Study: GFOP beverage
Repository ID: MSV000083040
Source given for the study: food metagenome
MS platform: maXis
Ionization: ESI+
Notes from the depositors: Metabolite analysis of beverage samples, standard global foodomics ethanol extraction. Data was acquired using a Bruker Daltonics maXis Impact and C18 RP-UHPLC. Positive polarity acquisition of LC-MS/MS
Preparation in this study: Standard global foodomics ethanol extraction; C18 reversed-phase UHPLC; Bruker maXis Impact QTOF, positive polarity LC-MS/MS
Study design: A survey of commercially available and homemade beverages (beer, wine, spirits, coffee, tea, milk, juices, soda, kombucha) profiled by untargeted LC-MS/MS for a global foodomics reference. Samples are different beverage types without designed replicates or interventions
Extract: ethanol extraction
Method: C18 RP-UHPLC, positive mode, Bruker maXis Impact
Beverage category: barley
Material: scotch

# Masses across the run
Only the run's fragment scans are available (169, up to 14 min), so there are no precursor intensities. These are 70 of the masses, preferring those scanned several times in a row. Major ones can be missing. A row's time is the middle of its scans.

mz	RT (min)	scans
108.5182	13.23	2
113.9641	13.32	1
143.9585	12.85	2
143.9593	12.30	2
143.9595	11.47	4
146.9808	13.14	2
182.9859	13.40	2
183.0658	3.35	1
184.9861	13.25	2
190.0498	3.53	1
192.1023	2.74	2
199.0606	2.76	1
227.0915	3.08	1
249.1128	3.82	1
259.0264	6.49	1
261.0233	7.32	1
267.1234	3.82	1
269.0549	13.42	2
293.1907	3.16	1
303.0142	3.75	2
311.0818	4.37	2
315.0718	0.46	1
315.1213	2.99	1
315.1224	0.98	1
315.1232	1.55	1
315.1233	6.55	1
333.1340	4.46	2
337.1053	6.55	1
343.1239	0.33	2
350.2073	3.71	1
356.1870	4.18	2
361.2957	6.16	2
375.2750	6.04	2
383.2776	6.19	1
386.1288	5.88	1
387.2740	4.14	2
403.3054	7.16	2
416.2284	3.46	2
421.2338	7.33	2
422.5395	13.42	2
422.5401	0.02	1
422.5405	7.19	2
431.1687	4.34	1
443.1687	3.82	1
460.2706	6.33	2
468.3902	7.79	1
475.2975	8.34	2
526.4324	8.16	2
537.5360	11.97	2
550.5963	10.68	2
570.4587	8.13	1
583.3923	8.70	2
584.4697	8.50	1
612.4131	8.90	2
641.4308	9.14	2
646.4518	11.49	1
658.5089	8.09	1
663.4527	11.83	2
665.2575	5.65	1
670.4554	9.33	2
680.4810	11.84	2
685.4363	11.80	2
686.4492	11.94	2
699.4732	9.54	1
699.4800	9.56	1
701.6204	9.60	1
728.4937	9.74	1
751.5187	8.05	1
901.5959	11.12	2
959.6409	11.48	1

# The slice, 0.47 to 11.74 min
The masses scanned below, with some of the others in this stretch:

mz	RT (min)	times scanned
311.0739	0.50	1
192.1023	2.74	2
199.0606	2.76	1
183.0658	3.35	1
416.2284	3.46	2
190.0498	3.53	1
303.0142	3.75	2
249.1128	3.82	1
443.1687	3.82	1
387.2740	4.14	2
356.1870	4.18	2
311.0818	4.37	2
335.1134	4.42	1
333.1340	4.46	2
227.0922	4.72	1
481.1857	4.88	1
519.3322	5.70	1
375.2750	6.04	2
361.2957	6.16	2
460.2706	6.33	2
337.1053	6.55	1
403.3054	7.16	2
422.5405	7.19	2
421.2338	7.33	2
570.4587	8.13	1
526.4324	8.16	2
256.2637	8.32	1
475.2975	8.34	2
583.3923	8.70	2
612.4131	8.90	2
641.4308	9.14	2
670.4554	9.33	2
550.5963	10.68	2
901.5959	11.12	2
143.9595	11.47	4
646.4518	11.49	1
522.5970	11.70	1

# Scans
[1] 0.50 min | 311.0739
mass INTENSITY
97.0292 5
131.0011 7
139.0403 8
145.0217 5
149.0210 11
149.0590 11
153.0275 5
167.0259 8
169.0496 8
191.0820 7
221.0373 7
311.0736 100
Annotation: Best ion formula, uncertain: C12H16NaO8+. This ion alone may not settle the call.

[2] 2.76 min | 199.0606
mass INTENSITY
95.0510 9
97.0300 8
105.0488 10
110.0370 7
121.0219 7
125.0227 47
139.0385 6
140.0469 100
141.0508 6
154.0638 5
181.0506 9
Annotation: Likely Syringic acid, COc1cc(C(=O)O)cc(OC)c1O (C9H10O5, [M+H]+). (p = 0.74). Class: Benzene and substituted derivatives.
Ranked candidates for C9H10O5 [M+H]+:
  Syringic acid, COc1cc(C(=O)O)cc(OC)c1O: 0.74
  something else: 0.26
Annotated peaks:
  125.0227: C6H5O3+ loss of C3H6O2
  139.0385: C7H7O3+ loss of C2H4O2
  140.0469: C7H8O3+•
  181.0506: C9H9O4+ loss of H2O

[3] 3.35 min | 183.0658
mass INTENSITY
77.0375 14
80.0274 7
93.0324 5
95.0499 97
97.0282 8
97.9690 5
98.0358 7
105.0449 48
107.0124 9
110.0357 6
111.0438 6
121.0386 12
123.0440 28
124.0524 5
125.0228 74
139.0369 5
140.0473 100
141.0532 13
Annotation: Tentatively Syringaldehyde, COc1cc(C=O)cc(OC)c1O or a related isomer (C9H10O4, [M+H]+). (p = 0.62). Class: Phenols.
Ranked candidates for C9H10O4 [M+H]+:
  Syringaldehyde, COc1cc(C=O)cc(OC)c1O: 0.38
  something else: 0.62
Annotated peaks:
  77.0375: C6H5+ loss of C3H6O4
  93.0324: C6H5O+ loss of C3H6O3
  95.0499: C6H7O+ loss of C3H4O3
  97.0282: C5H5O2+ loss of C4H6O2
  111.0438: C6H7O2+ loss of C3H4O2
  123.0440: C7H7O2+ loss of C2H4O2
  125.0228: C6H5O3+ loss of C3H6O
  140.0473: C7H8O3+•

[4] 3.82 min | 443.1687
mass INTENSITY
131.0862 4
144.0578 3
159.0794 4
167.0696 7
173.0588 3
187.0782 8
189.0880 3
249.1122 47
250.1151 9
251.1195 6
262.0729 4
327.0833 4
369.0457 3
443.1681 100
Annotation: Best ion formula, uncertain: C22H28NaO8+. (p = 0.73).
Annotated peaks:
  131.0862: C10H11+
  159.0794: C11H11O+
  167.0696: C9H11O3+
  173.0588: C11H9O2+
  189.0880: C10H14NaO2+
  249.1122: C14H17O4+ loss of C8H11NaO4
  327.0833: C16H16NaO6+ loss of C6H12O2
  443.1681: C22H28NaO8+ (precursor)

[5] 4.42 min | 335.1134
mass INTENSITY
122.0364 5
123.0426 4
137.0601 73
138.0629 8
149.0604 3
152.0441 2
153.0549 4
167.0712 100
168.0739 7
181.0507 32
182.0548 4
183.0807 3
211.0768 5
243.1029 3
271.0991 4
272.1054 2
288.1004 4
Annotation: Candidate ion formulas, none certain: C18H15N4O3+ 0.18.

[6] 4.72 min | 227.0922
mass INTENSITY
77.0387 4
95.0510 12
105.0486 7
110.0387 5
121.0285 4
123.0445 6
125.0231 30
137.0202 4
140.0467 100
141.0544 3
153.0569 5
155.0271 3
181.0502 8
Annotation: Tentatively ethyl 4-hydroxy-3,5-dimethoxybenzoate, CCOC(=O)c1cc(OC)c(O)c(OC)c1 (C11H14O5, [M+H]+). (p = 0.67). Class: Benzene and substituted derivatives.
Ranked candidates for C11H14O5 [M+H]+:
  ethyl 4-hydroxy-3,5-dimethoxybenzoate, CCOC(=O)c1cc(OC)c(O)c(OC)c1: 0.67
  COc1cc(C(=O)CCO)cc(OC)c1O: 0.08
  something else: 0.25
Annotated peaks:
  121.0285: C7H5O2+ loss of C4H10O3
  123.0445: C7H7O2+ loss of C4H8O3
  125.0231: C6H5O3+ loss of C5H10O2
  140.0467: C7H8O3+•
  181.0502: C9H9O4+ loss of C2H6O

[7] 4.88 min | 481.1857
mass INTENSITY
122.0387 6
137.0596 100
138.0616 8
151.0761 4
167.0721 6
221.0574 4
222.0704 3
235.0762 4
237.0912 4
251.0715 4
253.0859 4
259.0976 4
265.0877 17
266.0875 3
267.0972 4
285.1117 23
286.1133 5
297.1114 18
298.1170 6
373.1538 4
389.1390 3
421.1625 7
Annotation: Ion C27H29O8+, likely [M+H]+ of C27H28O8; structure open. (p = 0.76).
Annotated peaks:
  137.0596: C8H9O2+
  235.0762: C16H11O2+
  237.0912: C16H13O2+
  251.0715: C16H11O3+
  253.0859: C16H13O3+
  265.0877: C17H13O3+
  285.1117: C17H17O4+ loss of C10H12O4
  297.1114: C18H17O4+ loss of C9H12O4
  421.1625: C25H25O6+ loss of C2H4O2

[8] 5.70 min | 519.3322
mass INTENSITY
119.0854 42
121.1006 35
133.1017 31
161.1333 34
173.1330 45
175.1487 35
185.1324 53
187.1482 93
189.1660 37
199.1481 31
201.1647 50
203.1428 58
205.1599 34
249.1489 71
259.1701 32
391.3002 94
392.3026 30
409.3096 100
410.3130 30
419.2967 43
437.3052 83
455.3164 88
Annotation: Tentatively CC1(C)CCC2(C(=O)O)CCC3(C)C(=CCC4C5(C)CC(O)C(O)C(C)(C(=O)O)C5CCC43C)C2C1O or a related isomer (C30H46O7, [M+H]+). (p = 0.68). Class: Prenol lipids.
Ranked candidates for C30H46O7 [M+H]+:
  CC1(C)CCC2(C(=O)O)CCC3(C)C(=CCC4C5(C)CC(O)C(O)C(C)(C(=O)O)C5CCC43C)C2C1O: 0.11
  Corosin, CC1CCC2(C(=O)O)CCC3(C)C(=CCC4C5(C)CC(O)C(O)C(C)(C(=O)O)C5CCC43C)C2C1(C)O: 0.04
  something else: 0.85
Annotated peaks:
  119.0854: C9H11+
  121.1006: C9H13+
  133.1017: C10H13+
  161.1333: C12H17+
  173.1330: C13H17+
  175.1487: C13H19+
  185.1324: C14H17+
  187.1482: C14H19+
  199.1481: C15H19+
  201.1647: C15H21+
  203.1428: C14H19O+
  205.1599: C14H21O+
  249.1489: C15H21O3+
  259.1701: C17H23O2+
  391.3002: C28H39O+
  409.3096: C28H41O2+ loss of C2H6O5
  419.2967: C29H39O2+
  437.3052: C29H41O3+
  455.3164: C29H43O4+ loss of CH2O2 + H2O

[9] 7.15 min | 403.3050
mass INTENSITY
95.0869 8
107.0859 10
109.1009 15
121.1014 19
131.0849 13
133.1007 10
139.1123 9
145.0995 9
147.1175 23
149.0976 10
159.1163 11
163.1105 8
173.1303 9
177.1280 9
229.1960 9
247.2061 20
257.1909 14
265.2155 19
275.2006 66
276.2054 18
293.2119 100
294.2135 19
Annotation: By mass alone: 159.1163 C12H15+, 147.1175 C11H15+, 139.1123 C9H15O+, 133.1007 C10H13+, 121.1014 C9H13+, 109.1009 C8H13+, 107.0859 C8H11+.

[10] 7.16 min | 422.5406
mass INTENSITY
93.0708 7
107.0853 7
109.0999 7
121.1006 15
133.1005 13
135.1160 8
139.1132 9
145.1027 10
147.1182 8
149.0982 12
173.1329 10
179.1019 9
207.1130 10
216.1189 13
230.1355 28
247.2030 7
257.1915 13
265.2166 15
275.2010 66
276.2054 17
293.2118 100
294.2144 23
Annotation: By mass alone: 173.1329 C13H17+, 121.1006 C9H13+, 107.0853 C8H11+, 93.0708 C7H9+.

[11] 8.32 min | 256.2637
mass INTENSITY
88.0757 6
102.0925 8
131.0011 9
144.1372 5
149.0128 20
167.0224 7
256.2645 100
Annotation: Ion C16H34NO+, likely [M+H]+ of C16H33NO; structure open.

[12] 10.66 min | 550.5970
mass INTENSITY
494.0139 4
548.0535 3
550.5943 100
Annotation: Best ion formula, uncertain: C37H76NO+. A better scan would help confirm this.

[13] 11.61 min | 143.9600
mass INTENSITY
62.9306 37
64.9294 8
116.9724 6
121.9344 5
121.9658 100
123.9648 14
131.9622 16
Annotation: Reads as inorganic or metal-containing ion. (p = 0.80)

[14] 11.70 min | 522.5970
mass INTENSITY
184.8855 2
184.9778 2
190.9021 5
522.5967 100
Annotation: Ion formula C36H76N+; adduct and structure open.

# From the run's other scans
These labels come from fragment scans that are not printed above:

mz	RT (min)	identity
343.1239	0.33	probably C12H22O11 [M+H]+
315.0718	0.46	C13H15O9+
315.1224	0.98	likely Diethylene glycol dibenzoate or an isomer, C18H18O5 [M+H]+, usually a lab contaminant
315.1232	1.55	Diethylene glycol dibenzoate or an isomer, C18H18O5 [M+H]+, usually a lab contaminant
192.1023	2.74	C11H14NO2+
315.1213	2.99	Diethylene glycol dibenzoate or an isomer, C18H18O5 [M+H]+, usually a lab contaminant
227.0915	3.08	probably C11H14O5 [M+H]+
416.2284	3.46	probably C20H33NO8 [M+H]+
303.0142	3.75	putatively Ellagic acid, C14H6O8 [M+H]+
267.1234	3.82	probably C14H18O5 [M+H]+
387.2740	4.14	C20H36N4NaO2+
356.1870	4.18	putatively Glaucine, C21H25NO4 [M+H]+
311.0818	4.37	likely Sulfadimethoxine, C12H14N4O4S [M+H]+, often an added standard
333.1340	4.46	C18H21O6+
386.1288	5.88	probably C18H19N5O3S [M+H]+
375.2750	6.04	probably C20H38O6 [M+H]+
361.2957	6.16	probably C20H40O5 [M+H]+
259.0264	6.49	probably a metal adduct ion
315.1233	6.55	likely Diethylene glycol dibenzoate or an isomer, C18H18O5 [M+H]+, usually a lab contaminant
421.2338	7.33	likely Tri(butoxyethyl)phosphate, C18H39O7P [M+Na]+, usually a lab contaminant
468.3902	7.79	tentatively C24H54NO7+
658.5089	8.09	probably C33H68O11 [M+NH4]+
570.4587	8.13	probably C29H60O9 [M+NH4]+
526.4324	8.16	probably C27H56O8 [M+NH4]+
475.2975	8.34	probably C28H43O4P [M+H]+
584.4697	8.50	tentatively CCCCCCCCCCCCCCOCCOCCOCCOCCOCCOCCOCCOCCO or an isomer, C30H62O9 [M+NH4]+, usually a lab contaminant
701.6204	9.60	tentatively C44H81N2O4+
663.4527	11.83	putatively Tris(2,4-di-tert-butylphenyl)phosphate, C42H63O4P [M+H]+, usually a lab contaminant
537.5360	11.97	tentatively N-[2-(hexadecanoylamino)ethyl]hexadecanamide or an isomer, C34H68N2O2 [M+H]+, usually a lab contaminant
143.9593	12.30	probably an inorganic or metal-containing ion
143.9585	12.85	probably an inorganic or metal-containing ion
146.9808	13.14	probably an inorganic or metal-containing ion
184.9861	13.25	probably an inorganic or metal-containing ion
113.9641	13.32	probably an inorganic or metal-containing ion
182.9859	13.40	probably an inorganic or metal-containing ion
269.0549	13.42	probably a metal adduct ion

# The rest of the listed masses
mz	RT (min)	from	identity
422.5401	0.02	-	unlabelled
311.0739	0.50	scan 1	tentatively C12H16NaO8+
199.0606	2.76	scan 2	likely Syringic acid, C9H10O5 [M+H]+
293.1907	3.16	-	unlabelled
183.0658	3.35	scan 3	tentatively Syringaldehyde or an isomer, C9H10O4 [M+H]+
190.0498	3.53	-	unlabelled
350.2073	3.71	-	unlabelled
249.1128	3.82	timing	probably [M+H-H2O]+ of the molecule that gives 267.1234 (C14H18O5)
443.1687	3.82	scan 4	tentatively C22H28NaO8+
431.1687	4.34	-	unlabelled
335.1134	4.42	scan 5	unlabelled
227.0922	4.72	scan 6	tentatively ethyl 4-hydroxy-3,5-dimethoxybenzoate, C11H14O5 [M+H]+
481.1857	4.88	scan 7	probably C27H28O8 [M+H]+
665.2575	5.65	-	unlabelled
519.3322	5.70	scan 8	tentatively CC1(C)CCC2(C(=O)O)CCC3(C)C(=CCC4C5(C)CC(O)C(O)C(C)(C(=O)O)C5CCC43C)C2C1O or an isomer, C30H46O7 [M+H]+
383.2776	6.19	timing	probably [M+Na]+ of the molecule that gives 361.2957 (C20H40O5)
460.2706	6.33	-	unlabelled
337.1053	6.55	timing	probably [M+Na]+ of the molecule that gives 315.1233 (likely Diethylene glycol dibenzoate or an isomer), usually a lab contaminant
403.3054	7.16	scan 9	unlabelled
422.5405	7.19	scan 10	unlabelled
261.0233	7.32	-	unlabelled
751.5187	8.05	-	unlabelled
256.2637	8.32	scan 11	probably C16H33NO [M+H]+
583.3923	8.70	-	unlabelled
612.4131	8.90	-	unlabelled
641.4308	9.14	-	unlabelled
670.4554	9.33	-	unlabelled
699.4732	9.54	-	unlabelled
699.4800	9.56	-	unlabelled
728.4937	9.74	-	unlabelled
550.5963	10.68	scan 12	tentatively C37H76NO+
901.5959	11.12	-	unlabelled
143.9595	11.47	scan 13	probably an inorganic or metal-containing ion
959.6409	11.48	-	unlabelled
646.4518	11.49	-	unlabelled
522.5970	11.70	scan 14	probably C36H76N+
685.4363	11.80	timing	probably [M+Na]+ of the molecule that gives 663.4527 (putatively Tris(2,4-di-tert-butylphenyl)phosphate), usually a lab contaminant
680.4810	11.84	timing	probably [M+NH4]+ of the molecule that gives 663.4527 (putatively Tris(2,4-di-tert-butylphenyl)phosphate), usually a lab contaminant
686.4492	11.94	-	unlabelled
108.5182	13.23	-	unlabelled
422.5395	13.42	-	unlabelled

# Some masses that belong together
- At 3.82 min, 2 masses probably come from one molecule, C14H18O5: 267.1234 [M+H]+ and 249.1128 [M+H-H2O]+.
- At 6.16 min, 2 masses probably come from one molecule, C20H40O5: 361.2957 [M+H]+ and 383.2776 [M+Na]+.
- At 6.55 min, 2 masses probably come from one molecule, likely Diethylene glycol dibenzoate or an isomer (C18H18O5), usually a lab contaminant: 315.1233 [M+H]+ and 337.1053 [M+Na]+.
- At 11.83 min, 3 masses probably come from one molecule, putatively Tris(2,4-di-tert-butylphenyl)phosphate (C42H63O4P), usually a lab contaminant: 663.4527 [M+H]+, 685.4363 [M+Na]+ and 680.4810 [M+NH4]+.